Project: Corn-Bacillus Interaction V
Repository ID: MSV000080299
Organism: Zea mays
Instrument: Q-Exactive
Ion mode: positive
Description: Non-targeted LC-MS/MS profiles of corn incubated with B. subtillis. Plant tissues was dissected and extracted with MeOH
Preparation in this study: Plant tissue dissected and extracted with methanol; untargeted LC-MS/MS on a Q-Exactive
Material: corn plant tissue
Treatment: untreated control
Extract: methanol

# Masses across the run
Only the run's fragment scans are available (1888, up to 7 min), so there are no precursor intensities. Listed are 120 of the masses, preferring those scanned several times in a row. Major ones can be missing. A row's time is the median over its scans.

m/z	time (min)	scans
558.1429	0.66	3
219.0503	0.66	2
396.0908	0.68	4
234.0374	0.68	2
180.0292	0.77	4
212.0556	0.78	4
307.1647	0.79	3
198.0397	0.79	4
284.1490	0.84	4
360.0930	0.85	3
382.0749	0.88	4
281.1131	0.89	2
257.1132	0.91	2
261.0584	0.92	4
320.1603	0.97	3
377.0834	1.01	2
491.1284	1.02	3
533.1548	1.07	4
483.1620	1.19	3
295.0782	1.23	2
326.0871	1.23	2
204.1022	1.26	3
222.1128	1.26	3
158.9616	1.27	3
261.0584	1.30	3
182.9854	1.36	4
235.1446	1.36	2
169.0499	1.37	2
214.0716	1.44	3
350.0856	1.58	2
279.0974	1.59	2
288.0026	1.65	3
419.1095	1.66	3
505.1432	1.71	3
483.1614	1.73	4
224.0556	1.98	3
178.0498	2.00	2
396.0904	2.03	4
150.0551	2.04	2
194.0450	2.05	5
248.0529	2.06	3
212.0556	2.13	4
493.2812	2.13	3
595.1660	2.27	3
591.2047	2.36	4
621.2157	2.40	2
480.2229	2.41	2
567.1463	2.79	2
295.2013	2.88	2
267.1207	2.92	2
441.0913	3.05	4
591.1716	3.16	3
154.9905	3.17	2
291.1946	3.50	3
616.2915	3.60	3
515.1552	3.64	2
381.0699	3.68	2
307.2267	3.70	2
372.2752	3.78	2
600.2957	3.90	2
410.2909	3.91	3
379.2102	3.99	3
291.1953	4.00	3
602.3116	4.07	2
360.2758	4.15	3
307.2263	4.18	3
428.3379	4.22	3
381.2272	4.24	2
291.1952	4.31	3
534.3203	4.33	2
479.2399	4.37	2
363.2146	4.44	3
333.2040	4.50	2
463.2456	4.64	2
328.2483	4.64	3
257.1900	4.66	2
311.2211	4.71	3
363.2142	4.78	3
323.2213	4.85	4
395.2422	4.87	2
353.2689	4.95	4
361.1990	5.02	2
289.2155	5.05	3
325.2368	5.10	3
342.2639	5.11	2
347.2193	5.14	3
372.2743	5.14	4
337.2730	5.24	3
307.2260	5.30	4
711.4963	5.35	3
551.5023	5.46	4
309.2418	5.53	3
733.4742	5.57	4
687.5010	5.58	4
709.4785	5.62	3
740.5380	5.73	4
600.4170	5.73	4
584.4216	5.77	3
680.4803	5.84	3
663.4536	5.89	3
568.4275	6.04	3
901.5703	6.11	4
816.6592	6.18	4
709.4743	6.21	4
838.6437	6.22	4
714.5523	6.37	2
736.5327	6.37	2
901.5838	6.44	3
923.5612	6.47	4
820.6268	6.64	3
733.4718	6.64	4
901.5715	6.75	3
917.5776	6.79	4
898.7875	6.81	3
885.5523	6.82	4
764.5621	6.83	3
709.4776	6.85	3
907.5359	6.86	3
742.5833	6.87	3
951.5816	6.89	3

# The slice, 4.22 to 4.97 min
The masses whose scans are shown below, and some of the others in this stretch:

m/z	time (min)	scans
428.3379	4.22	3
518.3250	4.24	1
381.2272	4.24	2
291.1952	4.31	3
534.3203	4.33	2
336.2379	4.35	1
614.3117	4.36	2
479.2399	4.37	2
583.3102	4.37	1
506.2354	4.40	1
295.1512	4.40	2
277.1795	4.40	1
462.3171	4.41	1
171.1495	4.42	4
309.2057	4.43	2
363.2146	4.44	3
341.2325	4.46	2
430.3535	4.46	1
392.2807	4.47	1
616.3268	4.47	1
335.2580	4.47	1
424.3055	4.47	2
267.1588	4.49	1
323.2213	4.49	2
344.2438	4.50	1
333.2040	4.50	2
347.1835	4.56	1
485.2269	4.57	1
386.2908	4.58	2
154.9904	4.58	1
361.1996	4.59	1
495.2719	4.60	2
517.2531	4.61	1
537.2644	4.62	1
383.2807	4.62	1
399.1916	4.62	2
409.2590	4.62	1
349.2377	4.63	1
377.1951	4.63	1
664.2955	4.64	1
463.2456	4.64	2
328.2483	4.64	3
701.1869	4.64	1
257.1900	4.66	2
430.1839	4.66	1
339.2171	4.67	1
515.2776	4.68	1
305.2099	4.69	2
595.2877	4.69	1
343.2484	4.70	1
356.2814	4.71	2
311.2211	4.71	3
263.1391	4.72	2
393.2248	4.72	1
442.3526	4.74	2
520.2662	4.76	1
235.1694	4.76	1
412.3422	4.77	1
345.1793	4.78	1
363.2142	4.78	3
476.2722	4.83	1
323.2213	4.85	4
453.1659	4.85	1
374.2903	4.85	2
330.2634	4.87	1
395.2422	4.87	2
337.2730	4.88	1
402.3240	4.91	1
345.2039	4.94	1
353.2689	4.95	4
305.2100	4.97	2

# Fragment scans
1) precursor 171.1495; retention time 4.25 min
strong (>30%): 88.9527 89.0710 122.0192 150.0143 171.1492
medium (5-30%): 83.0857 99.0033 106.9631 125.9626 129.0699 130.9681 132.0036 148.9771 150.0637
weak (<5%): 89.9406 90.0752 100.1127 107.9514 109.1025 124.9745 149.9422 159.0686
Tentative composition C9H19N2O+. The call may need more than this one scan. Some main peaks are unassigned, so the spectrum may be mixed.

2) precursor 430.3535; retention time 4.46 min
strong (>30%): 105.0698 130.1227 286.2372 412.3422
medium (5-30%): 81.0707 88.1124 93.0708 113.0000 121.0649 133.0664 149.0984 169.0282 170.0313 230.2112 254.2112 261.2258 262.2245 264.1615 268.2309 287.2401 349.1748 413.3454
Formula C24H47NO5 ([M+H]+), rings plus double bonds: 2. No structure assigned.
Annotated peaks:
412.3422 C24H46NO4+
286.2372 C16H32NO3+
254.2112 C15H28NO2+
230.2112 C13H28NO2+
130.1227 C7H16NO+
121.0649 C8H9O+
105.0698 C8H9+
93.0708 C7H9+
88.1124 C5H14N+
81.0707 C6H9+

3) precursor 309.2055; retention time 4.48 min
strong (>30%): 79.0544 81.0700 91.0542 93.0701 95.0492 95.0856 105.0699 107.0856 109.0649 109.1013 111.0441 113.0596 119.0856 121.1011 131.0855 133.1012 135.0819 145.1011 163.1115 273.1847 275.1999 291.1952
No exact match. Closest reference: FA 18:2;O3 ([M+H-2H2O]+ 293.2111), shifted by +15.9949 (+O). That gives C18H29O4+. Treat the relationship as a lead only.
Annotated peaks:
291.1952 C18H27O3+
273.1847 C18H25O2+
163.1115 C11H15O+
145.1011 C11H13+
133.1012 C10H13+
131.0855 C10H11+
121.1011 C9H13+
119.0856 C9H11+
113.0596 C6H9O2+
111.0441 C6H7O2+
109.1013 C8H13+
109.0649 C7H9O+
107.0856 C8H11+
105.0699 C8H9+
95.0856 C7H11+
95.0492 C6H7O+
93.0701 C7H9+
91.0542 C7H7+
81.0700 C6H9+
79.0544 C6H7+

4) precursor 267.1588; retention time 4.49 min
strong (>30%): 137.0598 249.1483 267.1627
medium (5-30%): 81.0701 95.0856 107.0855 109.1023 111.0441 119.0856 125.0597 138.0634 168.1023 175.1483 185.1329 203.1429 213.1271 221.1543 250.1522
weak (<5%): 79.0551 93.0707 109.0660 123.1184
Ion formula C15H23O4+; adduct and structure open. Estimated probability 1.00.
Annotated peaks:
249.1483 C15H21O3+
221.1543 C14H21O2+
213.1271 C15H17O+
203.1429 C14H19O+
185.1329 C14H17+
175.1483 C13H19+
137.0598 C8H9O2+
125.0597 C7H9O2+
119.0856 C9H11+
111.0441 C6H7O2+
109.1023 C8H13+
109.0660 C7H9O+
107.0855 C8H11+
95.0856 C7H11+
93.0707 C7H9+
81.0701 C6H9+
79.0551 C6H7+

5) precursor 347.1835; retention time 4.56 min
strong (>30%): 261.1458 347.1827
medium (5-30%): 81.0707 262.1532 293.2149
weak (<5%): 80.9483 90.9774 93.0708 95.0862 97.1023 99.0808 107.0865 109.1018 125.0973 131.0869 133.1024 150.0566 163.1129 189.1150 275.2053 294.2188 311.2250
Tentative composition C18H28NaO5+. Another ion of the same compound would help confirm this. Estimated probability 0.60.
Annotated peaks:
347.1827 precursor
261.1458 C14H22NaO3+
133.1024 C10H13+
125.0973 C8H13O+
109.1018 C8H13+
107.0865 C8H11+
99.0808 C6H11O+
97.1023 C7H13+
95.0862 C7H11+
93.0708 C7H9+
81.0707 C6H9+

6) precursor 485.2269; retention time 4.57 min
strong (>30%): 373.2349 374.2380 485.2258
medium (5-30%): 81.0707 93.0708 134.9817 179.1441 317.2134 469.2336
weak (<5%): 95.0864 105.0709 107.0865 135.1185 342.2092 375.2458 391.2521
By mass alone: 93.0708 C7H9+, 81.0707 C6H9+. Formula: undetermined. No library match.

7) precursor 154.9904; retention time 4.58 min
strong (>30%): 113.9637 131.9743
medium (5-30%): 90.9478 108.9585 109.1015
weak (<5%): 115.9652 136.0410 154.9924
Reads as inorganic or metal-containing ion. Estimated probability 0.80.

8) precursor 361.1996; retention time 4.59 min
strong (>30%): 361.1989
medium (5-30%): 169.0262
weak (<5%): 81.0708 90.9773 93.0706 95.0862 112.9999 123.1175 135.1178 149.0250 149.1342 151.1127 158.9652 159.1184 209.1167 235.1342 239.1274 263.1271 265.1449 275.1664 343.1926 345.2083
Tentative composition C21H29O5+. This scan alone may not settle the call.

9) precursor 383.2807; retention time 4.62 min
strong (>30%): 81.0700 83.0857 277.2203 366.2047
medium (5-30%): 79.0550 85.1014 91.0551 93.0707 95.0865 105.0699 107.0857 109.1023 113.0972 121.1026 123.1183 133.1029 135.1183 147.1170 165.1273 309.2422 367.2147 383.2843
Ion formula C22H39O5+; adduct and structure open. This scan alone may not settle the call. Estimated probability 0.94.
Annotated peaks:
309.2422 C19H33O3+
165.1273 C11H17O+
147.1170 C11H15+
113.0972 C7H13O+
109.1023 C8H13+
107.0857 C8H11+
105.0699 C8H9+
95.0865 C7H11+
93.0707 C7H9+
91.0551 C7H7+
85.1014 C6H13+
83.0857 C6H11+
81.0700 C6H9+
79.0550 C6H7+

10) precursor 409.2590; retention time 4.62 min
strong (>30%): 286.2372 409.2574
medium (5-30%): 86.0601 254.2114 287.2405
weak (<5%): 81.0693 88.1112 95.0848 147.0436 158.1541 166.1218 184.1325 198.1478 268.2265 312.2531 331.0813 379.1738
Tentative composition C23H37O6+. This scan alone may not settle the call.

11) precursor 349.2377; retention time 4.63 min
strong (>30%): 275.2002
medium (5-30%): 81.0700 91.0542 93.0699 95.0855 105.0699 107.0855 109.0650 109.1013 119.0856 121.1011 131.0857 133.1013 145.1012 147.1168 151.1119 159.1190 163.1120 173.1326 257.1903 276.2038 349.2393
Ion formula C21H33O4+; adduct and structure open. Estimated probability 1.00.
Possible structures for C21H34O5 [M+H-H2O]+ (probability):
CCC=CCC1C(=O)C=CC1CCCCCCCC(=O)OCC(O)CO (0.38)
none of these (0.62)
Annotated peaks:
349.2393 precursor
275.2002 C18H27O2+
257.1903 C18H25O+
173.1326 C13H17+
163.1120 C11H15O+
151.1119 C10H15O+
147.1168 C11H15+
145.1012 C11H13+
133.1013 C10H13+
131.0857 C10H11+
121.1011 C9H13+
119.0856 C9H11+
109.1013 C8H13+
109.0650 C7H9O+
107.0855 C8H11+
105.0699 C8H9+
95.0855 C7H11+
93.0699 C7H9+
91.0542 C7H7+
81.0700 C6H9+

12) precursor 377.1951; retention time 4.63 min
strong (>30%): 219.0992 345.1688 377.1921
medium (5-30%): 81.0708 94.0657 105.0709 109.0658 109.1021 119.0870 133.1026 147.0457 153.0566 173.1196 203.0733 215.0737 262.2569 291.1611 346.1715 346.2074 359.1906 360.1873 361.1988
Precursor loses CH4O to 345.1688. By mass alone: 109.1021 C8H13+, 109.0658 C7H9O+, 105.0709 C8H9+, 94.0657 C6H8N+, 81.0708 C6H9+. Formula: undetermined. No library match.

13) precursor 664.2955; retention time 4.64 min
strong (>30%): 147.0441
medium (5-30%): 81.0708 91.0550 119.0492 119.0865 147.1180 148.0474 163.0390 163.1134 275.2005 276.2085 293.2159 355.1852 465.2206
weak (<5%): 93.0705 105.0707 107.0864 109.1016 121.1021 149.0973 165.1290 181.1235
By mass alone: 147.1180 C11H15+, 119.0865 C9H11+, 91.0550 C7H7+, 81.0708 C6H9+. Formula: undetermined. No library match.

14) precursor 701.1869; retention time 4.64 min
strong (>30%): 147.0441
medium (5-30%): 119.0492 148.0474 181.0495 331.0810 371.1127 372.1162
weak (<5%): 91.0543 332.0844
Candidate ion formulas, none certain: C29H37N2O16S+ 0.17. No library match.

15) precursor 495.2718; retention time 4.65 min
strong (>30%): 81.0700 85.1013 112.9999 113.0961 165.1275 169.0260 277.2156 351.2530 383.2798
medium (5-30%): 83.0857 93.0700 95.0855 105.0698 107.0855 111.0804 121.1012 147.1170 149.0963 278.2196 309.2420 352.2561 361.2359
By mass alone: 147.1170 C11H15+, 121.1012 C9H13+, 107.0855 C8H11+, 105.0698 C8H9+, 95.0855 C7H11+, 93.0700 C7H9+, 85.1013 C6H13+, 83.0857 C6H11+, 81.0700 C6H9+. Candidate ion formulas, none certain: C28H40NaO6+ 0.13. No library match.

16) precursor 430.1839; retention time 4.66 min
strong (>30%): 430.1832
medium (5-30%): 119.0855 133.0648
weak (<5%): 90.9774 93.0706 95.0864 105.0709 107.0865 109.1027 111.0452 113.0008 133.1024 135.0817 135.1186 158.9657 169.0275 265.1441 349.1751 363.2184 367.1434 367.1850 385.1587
Tentative composition C21H29NNaO7+. Another ion of the same compound would help confirm this. Estimated probability 0.82.
Annotated peaks:
430.1832 precursor
265.1441 C15H21O4+
133.1024 C10H13+
133.0648 C9H9O+
119.0855 C9H11+
111.0452 C6H7O2+
107.0865 C8H11+
105.0709 C8H9+
95.0864 C7H11+
93.0706 C7H9+

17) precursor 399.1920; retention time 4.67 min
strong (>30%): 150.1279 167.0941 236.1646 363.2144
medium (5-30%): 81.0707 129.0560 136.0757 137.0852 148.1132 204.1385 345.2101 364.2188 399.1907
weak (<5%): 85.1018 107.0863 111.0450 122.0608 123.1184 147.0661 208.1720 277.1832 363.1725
Tentative composition C19H33ClNaO5+. This scan alone may not settle the call. Some main peaks are unassigned, so the spectrum may be mixed.

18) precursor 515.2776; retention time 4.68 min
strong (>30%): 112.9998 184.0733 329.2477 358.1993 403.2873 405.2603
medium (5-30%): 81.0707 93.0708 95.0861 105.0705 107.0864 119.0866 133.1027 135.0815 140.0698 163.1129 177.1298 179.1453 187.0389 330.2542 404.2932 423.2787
By mass alone: 163.1129 C11H15O+, 135.0815 C9H11O+, 119.0866 C9H11+, 107.0864 C8H11+, 105.0705 C8H9+, 95.0861 C7H11+, 93.0708 C7H9+, 81.0707 C6H9+. Formula: undetermined. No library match.

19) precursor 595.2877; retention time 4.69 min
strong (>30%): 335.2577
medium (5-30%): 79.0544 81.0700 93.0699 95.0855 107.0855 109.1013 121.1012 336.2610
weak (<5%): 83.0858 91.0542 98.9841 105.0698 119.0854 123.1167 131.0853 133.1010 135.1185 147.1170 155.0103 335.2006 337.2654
Probably LPI 18:3, C27H47O12P, as [M+H]+. Estimated probability 0.72.
Annotated peaks:
335.2577 C21H35O3+
155.0103 C3H8O5P+
121.1012 C9H13+
119.0854 C9H11+
109.1013 C8H13+
107.0855 C8H11+
105.0698 C8H9+
95.0855 C7H11+
93.0699 C7H9+
91.0542 C7H7+
81.0700 C6H9+
79.0544 C6H7+

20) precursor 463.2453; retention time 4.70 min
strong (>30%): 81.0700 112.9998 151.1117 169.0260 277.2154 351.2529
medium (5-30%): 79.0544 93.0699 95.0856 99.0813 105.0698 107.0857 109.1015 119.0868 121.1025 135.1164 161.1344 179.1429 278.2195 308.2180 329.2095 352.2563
By mass alone: 135.1164 C10H15+, 119.0868 C9H11+, 109.1015 C8H13+, 107.0857 C8H11+, 105.0698 C8H9+, 99.0813 C6H11O+, 95.0856 C7H11+, 93.0699 C7H9+, 81.0700 C6H9+, 79.0544 C6H7+. Formula: undetermined. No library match.

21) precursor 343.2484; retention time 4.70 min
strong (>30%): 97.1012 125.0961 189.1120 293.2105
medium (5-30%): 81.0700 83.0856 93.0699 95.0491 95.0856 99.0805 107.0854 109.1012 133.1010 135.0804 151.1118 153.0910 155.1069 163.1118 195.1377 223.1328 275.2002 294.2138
A weak lead: FA 18:2;O3 methyl ester, C19H34O5, [M+H]+. Estimated probability 0.51.
Annotated peaks:
293.2105 C18H29O3+
275.2002 C18H27O2+
195.1377 C12H19O2+
189.1120 C9H17O4+
163.1118 C11H15O+
155.1069 C9H15O2+
153.0910 C9H13O2+
151.1118 C10H15O+
135.0804 C9H11O+
133.1010 C10H13+
125.0961 C8H13O+
109.1012 C8H13+
107.0854 C8H11+
99.0805 C6H11O+
97.1012 C7H13+
95.0856 C7H11+
95.0491 C6H7O+
93.0699 C7H9+
83.0856 C6H11+
81.0700 C6H9+

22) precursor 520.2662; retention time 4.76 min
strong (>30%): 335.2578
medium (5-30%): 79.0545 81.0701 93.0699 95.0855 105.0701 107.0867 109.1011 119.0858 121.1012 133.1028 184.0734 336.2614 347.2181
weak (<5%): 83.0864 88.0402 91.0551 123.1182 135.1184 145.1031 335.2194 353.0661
Ion formula C24H43NO9P+; adduct and structure open. Estimated probability 0.98. Likely class: Glycerophospholipids.
Annotated peaks:
335.2578 C21H35O3+
335.2194 C20H31O4+
184.0734 C5H15NO4P+
121.1012 C9H13+
119.0858 C9H11+
109.1011 C8H13+
107.0867 C8H11+
105.0701 C8H9+
95.0855 C7H11+
93.0699 C7H9+
91.0551 C7H7+
88.0402 C3H6NO2+
83.0864 C6H11+
81.0701 C6H9+
79.0545 C6H7+

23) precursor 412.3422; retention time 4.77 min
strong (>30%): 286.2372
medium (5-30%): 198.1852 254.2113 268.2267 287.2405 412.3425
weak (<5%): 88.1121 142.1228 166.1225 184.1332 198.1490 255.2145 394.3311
Tentative composition C24H46NO4+. Estimated probability 0.83.
Annotated peaks:
412.3425 precursor
394.3311 C24H44NO3+
286.2372 C16H32NO3+
268.2267 C16H30NO2+
254.2113 C15H28NO2+
198.1852 C12H24NO+

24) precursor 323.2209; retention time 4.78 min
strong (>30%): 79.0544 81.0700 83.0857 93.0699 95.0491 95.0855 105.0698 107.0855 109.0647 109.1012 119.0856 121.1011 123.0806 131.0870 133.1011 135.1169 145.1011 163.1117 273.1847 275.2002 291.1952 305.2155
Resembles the [M+H-H2O]+ spectrum of FA 18:3;O2 (m/z 293.2111); the precursor differs by +CH2O. Ion formula C19H31O4+. The scaffold is a hypothesis.
Annotated peaks:
275.2002 C18H27O2+
163.1117 C11H15O+
145.1011 C11H13+
135.1169 C10H15+
133.1011 C10H13+
123.0806 C8H11O+
121.1011 C9H13+
119.0856 C9H11+
109.1012 C8H13+
109.0647 C7H9O+
107.0855 C8H11+
105.0698 C8H9+
95.0855 C7H11+
95.0491 C6H7O+
93.0699 C7H9+
83.0857 C6H11+
81.0700 C6H9+
79.0544 C6H7+

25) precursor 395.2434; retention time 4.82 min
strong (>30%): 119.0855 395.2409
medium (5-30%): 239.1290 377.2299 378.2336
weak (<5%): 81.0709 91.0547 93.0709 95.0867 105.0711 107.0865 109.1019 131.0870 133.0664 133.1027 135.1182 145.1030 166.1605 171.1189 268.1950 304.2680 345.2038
Tentative composition C20H36NaO6+. This scan alone may not settle the call. Estimated probability 0.61.
Annotated peaks:
395.2409 precursor
377.2299 C20H34NaO5+
239.1290 C13H19O4+
119.0855 C9H11+
109.1019 C8H13+
107.0865 C8H11+
95.0867 C7H11+
93.0709 C7H9+
91.0547 C7H7+
81.0709 C6H9+

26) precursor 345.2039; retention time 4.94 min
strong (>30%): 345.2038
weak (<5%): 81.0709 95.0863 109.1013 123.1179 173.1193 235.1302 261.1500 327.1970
C19H30NaO4+; most likely C19H30O4 as [M+Na]+. No structure assigned. Estimated probability 0.96.
Annotated peaks:
345.2038 precursor
261.1500 C16H21O3+
235.1302 C12H20NaO3+
123.1179 C9H15+
109.1013 C8H13+
95.0863 C7H11+
81.0709 C6H9+

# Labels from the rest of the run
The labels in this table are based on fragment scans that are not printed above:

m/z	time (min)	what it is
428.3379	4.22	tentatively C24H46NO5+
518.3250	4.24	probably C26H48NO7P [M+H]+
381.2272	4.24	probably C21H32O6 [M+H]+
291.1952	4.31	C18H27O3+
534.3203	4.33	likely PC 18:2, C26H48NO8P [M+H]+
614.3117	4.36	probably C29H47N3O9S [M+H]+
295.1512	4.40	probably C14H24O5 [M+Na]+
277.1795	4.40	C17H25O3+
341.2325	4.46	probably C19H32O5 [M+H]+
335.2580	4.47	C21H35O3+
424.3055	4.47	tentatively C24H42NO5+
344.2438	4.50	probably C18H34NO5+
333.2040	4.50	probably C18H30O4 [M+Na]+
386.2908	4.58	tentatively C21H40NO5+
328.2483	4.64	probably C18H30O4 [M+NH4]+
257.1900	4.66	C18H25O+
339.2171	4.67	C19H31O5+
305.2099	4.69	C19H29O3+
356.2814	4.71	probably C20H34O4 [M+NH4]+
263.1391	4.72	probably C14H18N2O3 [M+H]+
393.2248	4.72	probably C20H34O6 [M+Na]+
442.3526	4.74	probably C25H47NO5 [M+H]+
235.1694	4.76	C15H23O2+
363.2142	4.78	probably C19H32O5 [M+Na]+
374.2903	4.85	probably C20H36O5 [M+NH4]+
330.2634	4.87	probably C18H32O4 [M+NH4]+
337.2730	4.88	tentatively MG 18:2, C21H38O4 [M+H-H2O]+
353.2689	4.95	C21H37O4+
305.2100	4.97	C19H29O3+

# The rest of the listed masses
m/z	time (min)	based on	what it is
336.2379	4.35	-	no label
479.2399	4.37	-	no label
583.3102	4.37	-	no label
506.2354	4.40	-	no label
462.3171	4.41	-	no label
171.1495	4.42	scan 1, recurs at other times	tentatively C9H19N2O+ (the spectrum may be mixed) (perhaps background, or a peak's tail)
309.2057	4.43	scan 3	C18H29O4+
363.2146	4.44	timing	probably [M+Na]+ of the molecule that gives 341.2325 (C19H32O5)
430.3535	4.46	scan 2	probably C24H47NO5 [M+H]+
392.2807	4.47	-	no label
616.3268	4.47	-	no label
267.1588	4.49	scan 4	C15H23O4+
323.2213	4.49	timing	probably [M+H-H2O]+ of the molecule that gives 341.2325 (C19H32O5)
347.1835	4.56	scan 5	tentatively C18H28NaO5+
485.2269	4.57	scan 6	no label
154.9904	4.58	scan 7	probably an inorganic or metal-containing ion
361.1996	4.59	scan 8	tentatively C21H29O5+
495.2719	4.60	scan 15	no label
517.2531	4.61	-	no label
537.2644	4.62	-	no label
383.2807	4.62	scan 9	probably C22H39O5+
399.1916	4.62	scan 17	tentatively C19H33ClNaO5+ (the spectrum may be mixed)
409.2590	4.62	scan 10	tentatively C23H37O6+
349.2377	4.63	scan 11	C21H33O4+
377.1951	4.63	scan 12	no label
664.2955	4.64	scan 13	no label
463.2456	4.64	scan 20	no label
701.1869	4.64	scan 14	no label
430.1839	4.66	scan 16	tentatively C21H29NNaO7+
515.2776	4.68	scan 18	no label
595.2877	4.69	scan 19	likely LPI 18:3, C27H47O12P [M+H]+
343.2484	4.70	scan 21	tentatively FA 18:2;O3 methyl ester, C19H34O5 [M+H]+
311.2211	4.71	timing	probably [M+H]+ of the molecule that gives 328.2483 (C18H30O4)
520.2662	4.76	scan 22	C24H43NO9P+
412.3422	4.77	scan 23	tentatively C24H46NO4+
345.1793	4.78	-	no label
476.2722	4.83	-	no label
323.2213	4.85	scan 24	C19H31O4+
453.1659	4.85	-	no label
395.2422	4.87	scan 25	tentatively C20H36NaO6+
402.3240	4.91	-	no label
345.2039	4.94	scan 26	probably C19H30O4 [M+Na]+

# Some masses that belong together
- At 4.46 min, 3 masses probably come from one molecule, C19H32O5: 341.2325 [M+H]+, 363.2146 [M+Na]+ and 323.2213 [M+H-H2O]+.
- At 4.64 min, 2 masses probably come from one molecule, C18H30O4: 328.2483 [M+NH4]+ and 311.2211 [M+H]+.